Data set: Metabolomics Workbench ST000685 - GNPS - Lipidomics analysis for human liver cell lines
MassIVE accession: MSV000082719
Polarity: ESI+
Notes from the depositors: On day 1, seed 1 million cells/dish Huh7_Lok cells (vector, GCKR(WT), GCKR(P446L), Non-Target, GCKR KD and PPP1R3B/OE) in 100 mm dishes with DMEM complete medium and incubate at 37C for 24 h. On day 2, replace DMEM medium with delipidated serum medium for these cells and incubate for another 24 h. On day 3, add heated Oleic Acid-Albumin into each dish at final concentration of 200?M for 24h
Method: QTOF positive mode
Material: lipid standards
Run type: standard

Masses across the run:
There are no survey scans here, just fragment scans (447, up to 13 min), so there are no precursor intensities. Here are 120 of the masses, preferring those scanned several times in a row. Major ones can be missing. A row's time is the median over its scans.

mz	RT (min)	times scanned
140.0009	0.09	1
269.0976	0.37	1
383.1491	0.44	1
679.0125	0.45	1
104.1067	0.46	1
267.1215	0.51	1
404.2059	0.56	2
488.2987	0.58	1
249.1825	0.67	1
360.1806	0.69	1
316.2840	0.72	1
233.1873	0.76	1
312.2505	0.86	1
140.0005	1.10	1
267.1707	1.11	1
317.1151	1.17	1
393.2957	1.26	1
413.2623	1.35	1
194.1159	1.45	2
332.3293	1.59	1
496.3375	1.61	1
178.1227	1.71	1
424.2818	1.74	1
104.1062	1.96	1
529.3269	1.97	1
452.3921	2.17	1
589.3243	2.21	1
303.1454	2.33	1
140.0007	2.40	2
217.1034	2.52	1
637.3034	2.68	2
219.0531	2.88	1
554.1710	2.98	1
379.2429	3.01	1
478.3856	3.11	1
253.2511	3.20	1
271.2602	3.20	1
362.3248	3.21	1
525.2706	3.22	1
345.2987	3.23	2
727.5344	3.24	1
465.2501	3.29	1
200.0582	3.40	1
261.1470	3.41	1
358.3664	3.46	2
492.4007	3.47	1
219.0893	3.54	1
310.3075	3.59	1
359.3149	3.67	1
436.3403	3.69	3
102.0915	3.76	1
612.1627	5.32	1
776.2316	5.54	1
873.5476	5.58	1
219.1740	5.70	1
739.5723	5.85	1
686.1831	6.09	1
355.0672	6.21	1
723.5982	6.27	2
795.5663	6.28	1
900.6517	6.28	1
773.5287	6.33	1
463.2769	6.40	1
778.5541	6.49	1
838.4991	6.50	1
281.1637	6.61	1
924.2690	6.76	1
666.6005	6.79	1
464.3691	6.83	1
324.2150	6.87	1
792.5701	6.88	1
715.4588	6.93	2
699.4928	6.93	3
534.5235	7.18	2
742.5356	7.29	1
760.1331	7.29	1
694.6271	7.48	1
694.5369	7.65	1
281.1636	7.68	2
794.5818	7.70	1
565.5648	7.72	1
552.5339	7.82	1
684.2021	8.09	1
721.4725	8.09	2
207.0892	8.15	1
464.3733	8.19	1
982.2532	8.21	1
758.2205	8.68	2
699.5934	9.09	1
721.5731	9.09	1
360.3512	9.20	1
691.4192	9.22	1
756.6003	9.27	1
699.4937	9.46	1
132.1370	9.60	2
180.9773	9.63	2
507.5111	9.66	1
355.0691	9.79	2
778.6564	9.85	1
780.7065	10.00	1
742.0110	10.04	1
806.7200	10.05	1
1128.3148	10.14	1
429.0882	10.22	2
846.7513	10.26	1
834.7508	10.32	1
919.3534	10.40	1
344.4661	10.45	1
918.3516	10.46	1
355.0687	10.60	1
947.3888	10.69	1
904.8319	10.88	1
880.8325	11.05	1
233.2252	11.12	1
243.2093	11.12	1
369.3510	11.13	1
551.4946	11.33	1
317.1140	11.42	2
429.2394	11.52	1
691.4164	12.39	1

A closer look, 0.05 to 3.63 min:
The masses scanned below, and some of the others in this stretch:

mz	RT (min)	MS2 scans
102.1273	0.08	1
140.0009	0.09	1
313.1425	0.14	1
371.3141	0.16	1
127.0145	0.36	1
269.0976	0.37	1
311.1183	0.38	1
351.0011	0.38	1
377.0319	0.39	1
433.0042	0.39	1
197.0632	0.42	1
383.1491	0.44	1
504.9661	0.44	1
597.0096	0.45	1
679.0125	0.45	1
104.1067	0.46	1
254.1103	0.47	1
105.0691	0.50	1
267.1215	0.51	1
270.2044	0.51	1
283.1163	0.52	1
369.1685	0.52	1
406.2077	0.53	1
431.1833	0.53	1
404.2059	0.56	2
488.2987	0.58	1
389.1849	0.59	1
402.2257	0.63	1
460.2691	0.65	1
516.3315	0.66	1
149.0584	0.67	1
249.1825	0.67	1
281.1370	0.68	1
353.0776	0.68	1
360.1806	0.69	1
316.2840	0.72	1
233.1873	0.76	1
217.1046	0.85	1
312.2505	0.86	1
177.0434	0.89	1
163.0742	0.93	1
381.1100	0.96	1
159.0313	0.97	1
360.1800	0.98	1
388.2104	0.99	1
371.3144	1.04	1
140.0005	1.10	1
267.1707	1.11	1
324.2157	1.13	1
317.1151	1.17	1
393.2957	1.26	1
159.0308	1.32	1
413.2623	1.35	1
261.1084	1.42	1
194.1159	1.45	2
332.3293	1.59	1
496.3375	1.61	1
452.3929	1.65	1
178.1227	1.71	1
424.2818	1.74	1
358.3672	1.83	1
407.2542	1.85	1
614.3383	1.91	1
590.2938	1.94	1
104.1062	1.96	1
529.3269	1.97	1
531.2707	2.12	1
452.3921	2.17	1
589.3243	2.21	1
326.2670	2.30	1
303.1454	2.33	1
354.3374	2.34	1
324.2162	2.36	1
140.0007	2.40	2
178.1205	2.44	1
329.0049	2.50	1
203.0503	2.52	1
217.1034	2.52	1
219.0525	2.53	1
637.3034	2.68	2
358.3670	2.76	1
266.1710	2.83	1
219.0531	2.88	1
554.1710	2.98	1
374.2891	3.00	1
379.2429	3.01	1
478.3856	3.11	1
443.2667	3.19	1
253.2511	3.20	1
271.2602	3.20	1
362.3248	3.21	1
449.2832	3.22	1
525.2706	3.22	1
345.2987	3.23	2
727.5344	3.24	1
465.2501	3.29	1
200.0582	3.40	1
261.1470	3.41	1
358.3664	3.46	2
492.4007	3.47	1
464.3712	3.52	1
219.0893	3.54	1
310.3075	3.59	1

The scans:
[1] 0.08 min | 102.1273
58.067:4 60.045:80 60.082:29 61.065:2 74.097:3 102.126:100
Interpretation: Tentative composition C6H16N+.

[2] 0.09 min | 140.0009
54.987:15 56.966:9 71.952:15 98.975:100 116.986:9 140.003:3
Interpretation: Likely inorganic or metal-containing ion. Estimated probability 0.80.

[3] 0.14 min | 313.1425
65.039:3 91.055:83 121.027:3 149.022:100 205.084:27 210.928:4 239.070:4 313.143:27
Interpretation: Likely Benzyl butyl phthalate, CCCCOC(=O)c1ccccc1C(=O)OCc1ccccc1 or a close isomer (C19H20O4, [M+H]+). Estimated probability 0.81. Likely class: Benzene and substituted derivatives.
Peak assignments: m/z 91.055 C7H7+ | m/z 149.022 C8H5O3+ | m/z 205.084 C12H13O3+ | m/z 239.070 C15H11O3+ (C4H10O lost) | m/z 313.143 precursor
Possible structures for C19H20O4 [M+H]+ (probability): Benzyl butyl phthalate, CCCCOC(=O)c1ccccc1C(=O)OCc1ccccc1, p=0.45 | not listed, p=0.55

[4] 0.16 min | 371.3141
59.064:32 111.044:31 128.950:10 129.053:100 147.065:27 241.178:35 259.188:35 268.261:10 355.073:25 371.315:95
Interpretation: Tentatively Di(2-ethylhexyl) adipate, CCCCC(CC)COC(=O)CCCCC(=O)OCC(CC)CCCC (C22H42O4, [M+H]+). This scan alone may not settle the call. Estimated probability 0.55.
Peak assignments: m/z 111.044 C6H7O2+ | m/z 129.053 C6H9O3+ | m/z 147.065 C6H11O4+ | m/z 241.178 C14H25O3+ | m/z 259.188 C14H27O4+ | m/z 371.315 precursor
Possible structures for C22H42O4 [M+H]+ (probability): Di(2-ethylhexyl) adipate, CCCCC(CC)COC(=O)CCCCC(=O)OCC(CC)CCCC, p=0.55 | Dioctyl adipate, CCCCCCCCOC(=O)CCCCC(=O)OCCCCCCCC, p=0.08 | not listed, p=0.37

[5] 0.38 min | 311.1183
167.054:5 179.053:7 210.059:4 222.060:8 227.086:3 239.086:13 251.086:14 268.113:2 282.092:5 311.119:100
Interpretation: Tentative composition C8H16N8NaO4+. Estimated probability 0.59.
Peak assignments: m/z 167.054 C4H8N4NaO2+ | m/z 179.053 C5H8N4NaO2+ | m/z 210.059 C5H9N5NaO3+ | m/z 222.060 C6H9N5NaO3+ (C2H7N3O lost) | m/z 239.086 C6H12N6NaO3+ (C2H4N2O lost) | m/z 251.086 C7H12N6NaO3+ (CH4N2O lost) | m/z 268.113 C7H15N7NaO3+ (HNCO lost) | m/z 282.092 C7H13N7NaO4+ (CH3N lost) | m/z 311.119 precursor
Possible structures for C8H16N8O4 [M+Na]+ (probability): O=C1NCNC(=O)NCNC(=O)NCNC(=O)NCN1 (in silico), p=0.17 | not listed, p=0.83

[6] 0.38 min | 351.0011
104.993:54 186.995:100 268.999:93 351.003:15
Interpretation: Probably not a sample metabolite as such: salt cluster ion, C8H12O8Na5+. Estimated probability 0.88.

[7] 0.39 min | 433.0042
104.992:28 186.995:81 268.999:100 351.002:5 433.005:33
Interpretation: Probably not a sample metabolite as such: salt cluster ion, C10H15O10Na6+. Estimated probability 0.83.

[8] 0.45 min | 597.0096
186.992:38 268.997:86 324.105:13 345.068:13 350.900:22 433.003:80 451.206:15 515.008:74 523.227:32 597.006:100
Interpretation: Probably not a sample metabolite as such: salt cluster ion, C14H21O14Na8+. This scan alone may not settle the call. Estimated probability 0.86.

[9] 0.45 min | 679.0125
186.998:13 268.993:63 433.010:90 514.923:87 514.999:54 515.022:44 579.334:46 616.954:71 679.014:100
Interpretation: Probably not a sample metabolite as such: salt cluster ion, C16H24O16Na9+. This scan alone may not settle the call. Estimated probability 0.85.

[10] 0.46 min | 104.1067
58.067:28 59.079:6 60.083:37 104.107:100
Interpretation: The ion is C5H14NO+.

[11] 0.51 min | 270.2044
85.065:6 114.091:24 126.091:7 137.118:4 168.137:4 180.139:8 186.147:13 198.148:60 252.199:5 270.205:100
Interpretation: Candidate ion formulas, none certain: C15H28NO3+ 0.33. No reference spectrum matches.

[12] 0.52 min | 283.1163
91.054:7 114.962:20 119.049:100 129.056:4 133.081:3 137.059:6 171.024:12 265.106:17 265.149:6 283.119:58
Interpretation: Precursor loses H2O to 265.106. Candidate ion formulas, none certain: C14H19O6+ 0.91. Top candidate: [M+H]+ of C14H18O6. Under C14H19O6+: assigned ions: 265.106 C14H17O5+, 137.059 C8H9O2+, 119.049 C8H7O+, 91.054 C7H7+. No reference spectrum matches.

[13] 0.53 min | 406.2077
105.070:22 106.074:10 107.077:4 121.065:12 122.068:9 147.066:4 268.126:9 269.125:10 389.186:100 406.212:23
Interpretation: Low-mass fragments fit 121.065 C8H9O+, 105.070 C8H9+. No confident formula. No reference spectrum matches.

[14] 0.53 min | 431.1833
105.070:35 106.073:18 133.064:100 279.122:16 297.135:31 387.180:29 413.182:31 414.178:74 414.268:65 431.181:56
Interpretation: Tentative composition C22H28ClN4O3+. Estimated probability 0.56.
Peak assignments: m/z 105.070 C8H9+ | m/z 133.064 C9H9O+ | m/z 414.178 C22H27ClN4O2+• | m/z 431.181 precursor

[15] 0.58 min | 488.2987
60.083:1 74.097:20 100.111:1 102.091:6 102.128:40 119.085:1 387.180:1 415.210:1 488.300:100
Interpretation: Tentative composition C28H42NO6+. This scan alone may not settle the call. Estimated probability 0.72.
Peak assignments: m/z 102.091 C5H12NO+ | m/z 102.128 C6H16N+ | m/z 488.300 precursor

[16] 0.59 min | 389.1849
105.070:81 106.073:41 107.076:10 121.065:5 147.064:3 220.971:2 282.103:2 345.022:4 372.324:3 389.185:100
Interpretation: Low-mass fragments fit 121.065 C8H9O+, 105.070 C8H9+. Candidate ion formulas, none certain: C21H26FN2O4+ 0.36. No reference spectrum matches.

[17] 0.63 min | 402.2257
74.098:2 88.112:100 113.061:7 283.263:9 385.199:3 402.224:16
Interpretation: Low-mass fragments fit 88.112 C5H14N+. Candidate ion formulas, none certain: C23H32NO5+ 0.60. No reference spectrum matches.

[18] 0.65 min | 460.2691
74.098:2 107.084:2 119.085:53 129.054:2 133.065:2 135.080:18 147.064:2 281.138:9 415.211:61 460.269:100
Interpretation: Tentative composition C26H38NO6+. Estimated probability 0.59.
Peak assignments: m/z 119.085 C9H11+ | m/z 135.080 C9H11O+ | m/z 281.138 C15H21O5+ | m/z 415.211 C24H31O6+ (C2H7N lost) | m/z 460.269 precursor

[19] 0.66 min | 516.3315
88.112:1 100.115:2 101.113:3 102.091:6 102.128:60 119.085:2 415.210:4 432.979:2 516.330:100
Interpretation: Candidate ion formulas, none certain: C30H46NO6+ 0.52. Under C30H46NO6+: assigned product ions: 415.210 C24H31O6+, 102.128 C6H16N+, 102.091 C5H12NO+. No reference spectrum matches.

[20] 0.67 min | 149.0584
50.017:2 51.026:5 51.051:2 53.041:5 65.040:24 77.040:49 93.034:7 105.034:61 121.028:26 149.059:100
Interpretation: Tentative composition C9H9O2+. This scan alone may not settle the call. Estimated probability 0.84.
Peak assignments: m/z 93.034 C6H5O+ (C3H4O lost) | m/z 105.034 C7H5O+ (C2H4O lost) | m/z 121.028 C7H5O2+ (C2H4 lost) | m/z 149.059 precursor
Possible structures for C9H10O3 [M+H-H2O]+ (probability): Ethyl salicylate, CCOC(=O)c1ccccc1O, p=0.26 | not listed, p=0.74

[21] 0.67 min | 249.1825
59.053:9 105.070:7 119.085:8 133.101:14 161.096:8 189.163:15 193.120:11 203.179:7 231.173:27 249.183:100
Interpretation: Precursor loses H2O to 231.173, C4H8 to 193.120. No confident formula. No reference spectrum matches.

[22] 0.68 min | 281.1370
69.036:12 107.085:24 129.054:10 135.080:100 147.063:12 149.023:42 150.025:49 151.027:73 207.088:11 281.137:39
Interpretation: The ion is C15H21O5+. This scan alone may not settle the call. Estimated probability 0.94.
Peak assignments: m/z 107.085 C8H11+ | m/z 129.054 C6H9O3+ | m/z 135.080 C9H11O+ | m/z 149.023 C8H5O3+ | m/z 281.137 precursor

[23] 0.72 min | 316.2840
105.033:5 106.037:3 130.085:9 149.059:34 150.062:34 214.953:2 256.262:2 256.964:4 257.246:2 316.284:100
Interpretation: Tentative composition C18H38NO3+. This scan alone may not settle the call.

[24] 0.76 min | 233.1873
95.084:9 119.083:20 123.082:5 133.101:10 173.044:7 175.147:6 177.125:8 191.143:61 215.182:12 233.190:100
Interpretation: Precursor loses C4H8 to 177.125. Low-mass fragments fit 95.084 C7H11+. No confident formula. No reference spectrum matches.

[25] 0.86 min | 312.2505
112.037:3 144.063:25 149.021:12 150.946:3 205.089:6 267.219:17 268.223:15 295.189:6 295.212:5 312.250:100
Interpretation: [M+Na]+ of C16H35NO3; a weak lead is N,N-bis(2-hydroxyethyl)dodecan-1-amine oxide, CCCCCCCCCCCC[N+]([O-])(CCO)CCO or something close to it.

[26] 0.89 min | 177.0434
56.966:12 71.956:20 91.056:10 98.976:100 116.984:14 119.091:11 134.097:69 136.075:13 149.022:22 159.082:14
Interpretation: No confident formula. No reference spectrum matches.

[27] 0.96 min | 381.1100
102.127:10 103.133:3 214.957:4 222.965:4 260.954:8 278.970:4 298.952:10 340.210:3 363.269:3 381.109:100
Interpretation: Tentative composition C20H22KO5+. This ion alone may not settle the call.

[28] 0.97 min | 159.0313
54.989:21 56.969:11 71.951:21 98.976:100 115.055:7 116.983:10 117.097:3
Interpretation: Likely inorganic or metal-containing ion. Estimated probability 0.80.

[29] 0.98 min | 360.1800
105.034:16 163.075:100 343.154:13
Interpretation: [M+NH4]+ of C20H22O5; a weak lead is Di(propylene glycol) dibenzoate, CC(COCC(C)OC(=O)c1ccccc1)OC(=O)c1ccccc1 or something close to it. Estimated probability 0.64.
Peak assignments: m/z 105.034 C7H5O+ | m/z 163.075 C10H11O2+ | m/z 343.154 C20H23O5+ (NH3 lost)
Possible structures for C20H22O5 [M+NH4]+ (probability): Di(propylene glycol) dibenzoate, CC(COCC(C)OC(=O)c1ccccc1)OC(=O)c1ccccc1, p=0.29 | 2-(2-benzoyloxypropoxy)propyl benzoate, CC(COC(=O)c1ccccc1)OCC(C)OC(=O)c1ccccc1, p=0.10 | 2-(1-benzoyloxypropan-2-yloxy)propyl benzoate, CC(COC(=O)c1ccccc1)OC(C)COC(=O)c1ccccc1, p=0.08 | 3-(3-benzoyloxypropoxy)propyl benzoate, O=C(OCCCOCCCOC(=O)c1ccccc1)c1ccccc1, p=0.07 | not listed, p=0.46

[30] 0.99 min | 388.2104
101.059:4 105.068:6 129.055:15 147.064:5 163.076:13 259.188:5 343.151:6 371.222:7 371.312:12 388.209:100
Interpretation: Precursor loses C2H7N to 343.151. Low-mass fragments fit 129.055 C6H9O3+. No confident formula. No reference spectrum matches.

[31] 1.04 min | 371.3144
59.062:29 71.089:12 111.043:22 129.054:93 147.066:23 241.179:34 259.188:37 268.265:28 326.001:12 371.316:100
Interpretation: Tentative composition C22H43O4+. This scan alone may not settle the call. Estimated probability 0.88.
Peak assignments: m/z 111.043 C6H7O2+ | m/z 129.054 C6H9O3+ | m/z 147.066 C6H11O4+ | m/z 241.179 C14H25O3+ | m/z 259.188 C14H27O4+ | m/z 371.316 precursor

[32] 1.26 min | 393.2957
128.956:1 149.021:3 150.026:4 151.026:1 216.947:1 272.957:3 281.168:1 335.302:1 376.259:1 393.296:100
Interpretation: Tentative composition C22H42NaO4+.

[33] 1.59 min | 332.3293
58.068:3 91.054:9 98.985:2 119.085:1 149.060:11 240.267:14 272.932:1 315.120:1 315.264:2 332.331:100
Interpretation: Likely Benzyl-dimethyl-tetradecylammonium, CCCCCCCCCCCCCC[N+](C)(C)Cc1ccccc1 or a close isomer (C23H42N, [M]+). Estimated probability 0.84. Likely class: Benzene and substituted derivatives. This scan alone may not settle the call.
Peak assignments: m/z 91.054 C7H7+ | m/z 119.085 C9H11+ | m/z 240.267 C16H34N+ (C7H8 lost) | m/z 332.331 precursor

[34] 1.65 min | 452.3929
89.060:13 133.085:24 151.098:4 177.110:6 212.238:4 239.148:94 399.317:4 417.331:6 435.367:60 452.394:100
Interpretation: [M+NH4]+ of C24H50O6; a weak lead is CCCCCCCCCCCCCCOCCOCCOCCOCCOCCO or something close to it. Estimated probability 0.51. Likely class: Organooxygen compounds.
Peak assignments: m/z 239.148 C10H23O6+ | m/z 435.367 C24H51O6+ (NH3 lost) | m/z 452.394 precursor
Possible structures for C24H50O6 [M+NH4]+ (probability): CCCCCCCCCCCCCCOCCOCCOCCOCCOCCO, p=0.43 | CCCCCCCCCCCCC(C)OCCOCCOCCOCCOCCO (in silico), p=0.05 | not listed, p=0.52

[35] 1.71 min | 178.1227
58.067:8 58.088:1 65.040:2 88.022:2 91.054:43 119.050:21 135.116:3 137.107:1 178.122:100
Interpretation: Tentative composition C11H16NO+. The call may need more than this one scan. Estimated probability 0.71.
Peak assignments: m/z 91.054 C7H7+ (C4H9NO lost) | m/z 135.116 C10H15+ (HNCO lost) | m/z 178.122 precursor
Possible structures for C11H16NO [M]+ (probability): trimethyl(phenacyl)azanium, C[N+](C)(C)CC(=O)c1ccccc1, p=0.31 | trimethyl-(2-oxo-1-phenylethyl)azanium, C[N+](C)(C)C(C=O)c1ccccc1, p=0.04 | (4-formylphenyl)methyl-trimethylazanium, C[N+](C)(C)Cc1ccc(C=O)cc1, p=0.03 | not listed, p=0.62

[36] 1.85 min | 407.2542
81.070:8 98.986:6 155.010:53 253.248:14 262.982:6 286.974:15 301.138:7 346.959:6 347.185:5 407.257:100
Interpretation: Tentative composition C20H40O6P+. Estimated probability 0.67.
Peak assignments: m/z 81.070 C6H9+ | m/z 155.010 C3H8O5P+ | m/z 407.257 precursor
Possible structures for C20H39O6P [M+H]+ (probability): CCCCCCCCCCCCCCCCC(=O)OCC1COP(=O)(O)O1, p=0.39 | not listed, p=0.61

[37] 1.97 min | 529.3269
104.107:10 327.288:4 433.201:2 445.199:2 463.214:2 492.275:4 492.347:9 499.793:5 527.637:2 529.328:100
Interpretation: Low-mass fragments fit 104.107 C5H14NO+. No confident formula. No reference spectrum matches.

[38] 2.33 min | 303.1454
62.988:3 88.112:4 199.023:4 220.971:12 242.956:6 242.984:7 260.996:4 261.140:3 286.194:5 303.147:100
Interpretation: Low-mass fragments fit 88.112 C5H14N+. No confident formula. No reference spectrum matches.

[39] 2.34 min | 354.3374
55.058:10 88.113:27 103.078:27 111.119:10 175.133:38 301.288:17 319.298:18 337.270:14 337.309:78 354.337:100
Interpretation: Tentative composition C22H44NO2+. This scan alone may not settle the call.

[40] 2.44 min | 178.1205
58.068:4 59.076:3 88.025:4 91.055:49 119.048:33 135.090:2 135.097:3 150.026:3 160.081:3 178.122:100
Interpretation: Precursor loses C3H9N to 119.048. No confident formula. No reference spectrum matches.

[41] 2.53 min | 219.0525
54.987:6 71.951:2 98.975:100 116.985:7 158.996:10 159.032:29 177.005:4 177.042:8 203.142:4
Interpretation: Likely metal adduct ion. Estimated probability 0.60.

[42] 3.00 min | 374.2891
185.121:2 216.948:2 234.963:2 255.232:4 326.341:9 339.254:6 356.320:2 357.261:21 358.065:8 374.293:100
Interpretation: Precursor loses NH3 to 357.261. No confident formula. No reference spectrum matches.

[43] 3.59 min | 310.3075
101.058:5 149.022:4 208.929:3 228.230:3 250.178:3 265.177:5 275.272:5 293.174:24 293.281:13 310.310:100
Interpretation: Precursor loses NH3 to 293.281. No confident formula. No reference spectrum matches.

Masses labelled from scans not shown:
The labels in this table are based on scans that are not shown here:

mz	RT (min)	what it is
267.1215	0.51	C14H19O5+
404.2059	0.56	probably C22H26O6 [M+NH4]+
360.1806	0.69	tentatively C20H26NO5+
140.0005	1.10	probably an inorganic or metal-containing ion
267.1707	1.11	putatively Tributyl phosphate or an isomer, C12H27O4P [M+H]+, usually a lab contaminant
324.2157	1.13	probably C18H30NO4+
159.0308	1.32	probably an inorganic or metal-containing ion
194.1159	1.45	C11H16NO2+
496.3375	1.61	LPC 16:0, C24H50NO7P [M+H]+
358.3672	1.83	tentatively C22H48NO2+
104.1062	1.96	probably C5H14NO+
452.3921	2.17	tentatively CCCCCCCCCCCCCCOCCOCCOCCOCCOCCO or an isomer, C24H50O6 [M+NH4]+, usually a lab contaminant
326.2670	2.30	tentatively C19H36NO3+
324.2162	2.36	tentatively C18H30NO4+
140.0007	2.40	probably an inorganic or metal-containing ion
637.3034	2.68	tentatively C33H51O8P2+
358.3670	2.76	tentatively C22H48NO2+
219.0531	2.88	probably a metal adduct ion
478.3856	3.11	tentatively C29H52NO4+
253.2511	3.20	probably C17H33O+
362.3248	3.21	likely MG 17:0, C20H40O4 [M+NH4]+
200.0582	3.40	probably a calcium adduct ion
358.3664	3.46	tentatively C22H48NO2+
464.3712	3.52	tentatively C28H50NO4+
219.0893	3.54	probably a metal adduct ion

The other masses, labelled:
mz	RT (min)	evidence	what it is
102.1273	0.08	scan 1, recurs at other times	tentatively C6H16N+ (perhaps background, or a peak's tail)
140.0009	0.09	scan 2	probably an inorganic or metal-containing ion
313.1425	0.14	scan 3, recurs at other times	likely Benzyl butyl phthalate or an isomer, C19H20O4 [M+H]+, usually a lab contaminant (perhaps background, or a peak's tail)
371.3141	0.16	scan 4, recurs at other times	tentatively Di(2-ethylhexyl) adipate, C22H42O4 [M+H]+, usually a lab contaminant (perhaps background, or a peak's tail)
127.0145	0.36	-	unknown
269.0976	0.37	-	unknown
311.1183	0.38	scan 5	tentatively C8H16N8NaO4+
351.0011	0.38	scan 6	probably a salt cluster ion
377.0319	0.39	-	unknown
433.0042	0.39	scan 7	probably a salt cluster ion
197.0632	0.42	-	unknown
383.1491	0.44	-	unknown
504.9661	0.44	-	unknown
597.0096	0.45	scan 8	probably a salt cluster ion
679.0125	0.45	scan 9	probably a salt cluster ion
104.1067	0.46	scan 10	probably C5H14NO+
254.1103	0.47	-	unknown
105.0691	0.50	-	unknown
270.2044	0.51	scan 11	unknown
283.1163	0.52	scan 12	unknown
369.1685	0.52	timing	probably [M+H-H2O]+ of the molecule that gives 404.2059 (C22H26O6)
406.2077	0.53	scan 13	unknown
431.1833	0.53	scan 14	tentatively C22H28ClN4O3+
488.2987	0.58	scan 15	tentatively C28H42NO6+
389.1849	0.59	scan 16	unknown
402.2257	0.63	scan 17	unknown
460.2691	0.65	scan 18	tentatively C26H38NO6+
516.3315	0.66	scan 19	unknown
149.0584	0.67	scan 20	tentatively C9H9O2+
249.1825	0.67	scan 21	unknown
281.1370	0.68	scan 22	probably C15H21O5+
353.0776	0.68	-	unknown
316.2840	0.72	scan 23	tentatively C18H38NO3+
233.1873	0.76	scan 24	unknown
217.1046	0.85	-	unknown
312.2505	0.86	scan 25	tentatively N,N-bis(2-hydroxyethyl)dodecan-1-amine oxide or an isomer, C16H35NO3 [M+Na]+, usually a lab contaminant
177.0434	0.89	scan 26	unknown
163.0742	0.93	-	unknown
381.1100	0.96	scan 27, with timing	probably [M+K]+ of the molecule that gives 360.1800 (tentatively Di(propylene glycol) dibenzoate or an isomer), usually a lab contaminant
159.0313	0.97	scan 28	probably an inorganic or metal-containing ion
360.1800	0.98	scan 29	tentatively Di(propylene glycol) dibenzoate or an isomer, C20H22O5 [M+NH4]+, usually a lab contaminant
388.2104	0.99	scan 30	unknown
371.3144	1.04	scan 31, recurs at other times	tentatively C22H43O4+ (perhaps background, or a peak's tail)
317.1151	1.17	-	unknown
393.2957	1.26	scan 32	tentatively C22H42NaO4+
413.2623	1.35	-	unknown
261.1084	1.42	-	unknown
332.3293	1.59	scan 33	likely Benzyl-dimethyl-tetradecylammonium or an isomer, C23H42N [M]+, usually a lab contaminant
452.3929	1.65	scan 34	tentatively CCCCCCCCCCCCCCOCCOCCOCCOCCOCCO or an isomer, C24H50O6 [M+NH4]+, usually a lab contaminant
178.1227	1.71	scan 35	tentatively C11H16NO+
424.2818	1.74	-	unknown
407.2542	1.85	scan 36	tentatively C20H40O6P+
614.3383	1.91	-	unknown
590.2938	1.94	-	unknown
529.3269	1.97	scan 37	unknown
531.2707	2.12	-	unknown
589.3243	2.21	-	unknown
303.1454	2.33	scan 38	unknown
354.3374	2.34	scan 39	tentatively C22H44NO2+
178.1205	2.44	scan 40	unknown
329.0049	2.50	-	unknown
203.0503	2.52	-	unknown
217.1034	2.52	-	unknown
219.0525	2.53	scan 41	probably a metal adduct ion
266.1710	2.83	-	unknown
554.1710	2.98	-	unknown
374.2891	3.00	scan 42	unknown
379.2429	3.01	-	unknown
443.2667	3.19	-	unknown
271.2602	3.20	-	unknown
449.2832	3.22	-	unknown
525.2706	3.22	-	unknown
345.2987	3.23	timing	probably [M+H]+ of the molecule that gives 362.3248 (likely MG 17:0)
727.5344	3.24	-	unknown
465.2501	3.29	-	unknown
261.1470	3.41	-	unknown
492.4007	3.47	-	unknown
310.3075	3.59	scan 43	unknown

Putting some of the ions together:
- At 0.56 min, 2 masses probably come from one molecule, C22H26O6: 404.2059 [M+NH4]+ and 369.1685 [M+H-H2O]+.
- At 0.98 min, 2 masses probably come from one molecule, tentatively Di(propylene glycol) dibenzoate or an isomer (C20H22O5), usually a lab contaminant: 360.1800 [M+NH4]+ and 381.1100 [M+K]+.
- At 3.21 min, 2 masses probably come from one molecule, likely MG 17:0 (C20H40O4): 362.3248 [M+NH4]+ and 345.2987 [M+H]+.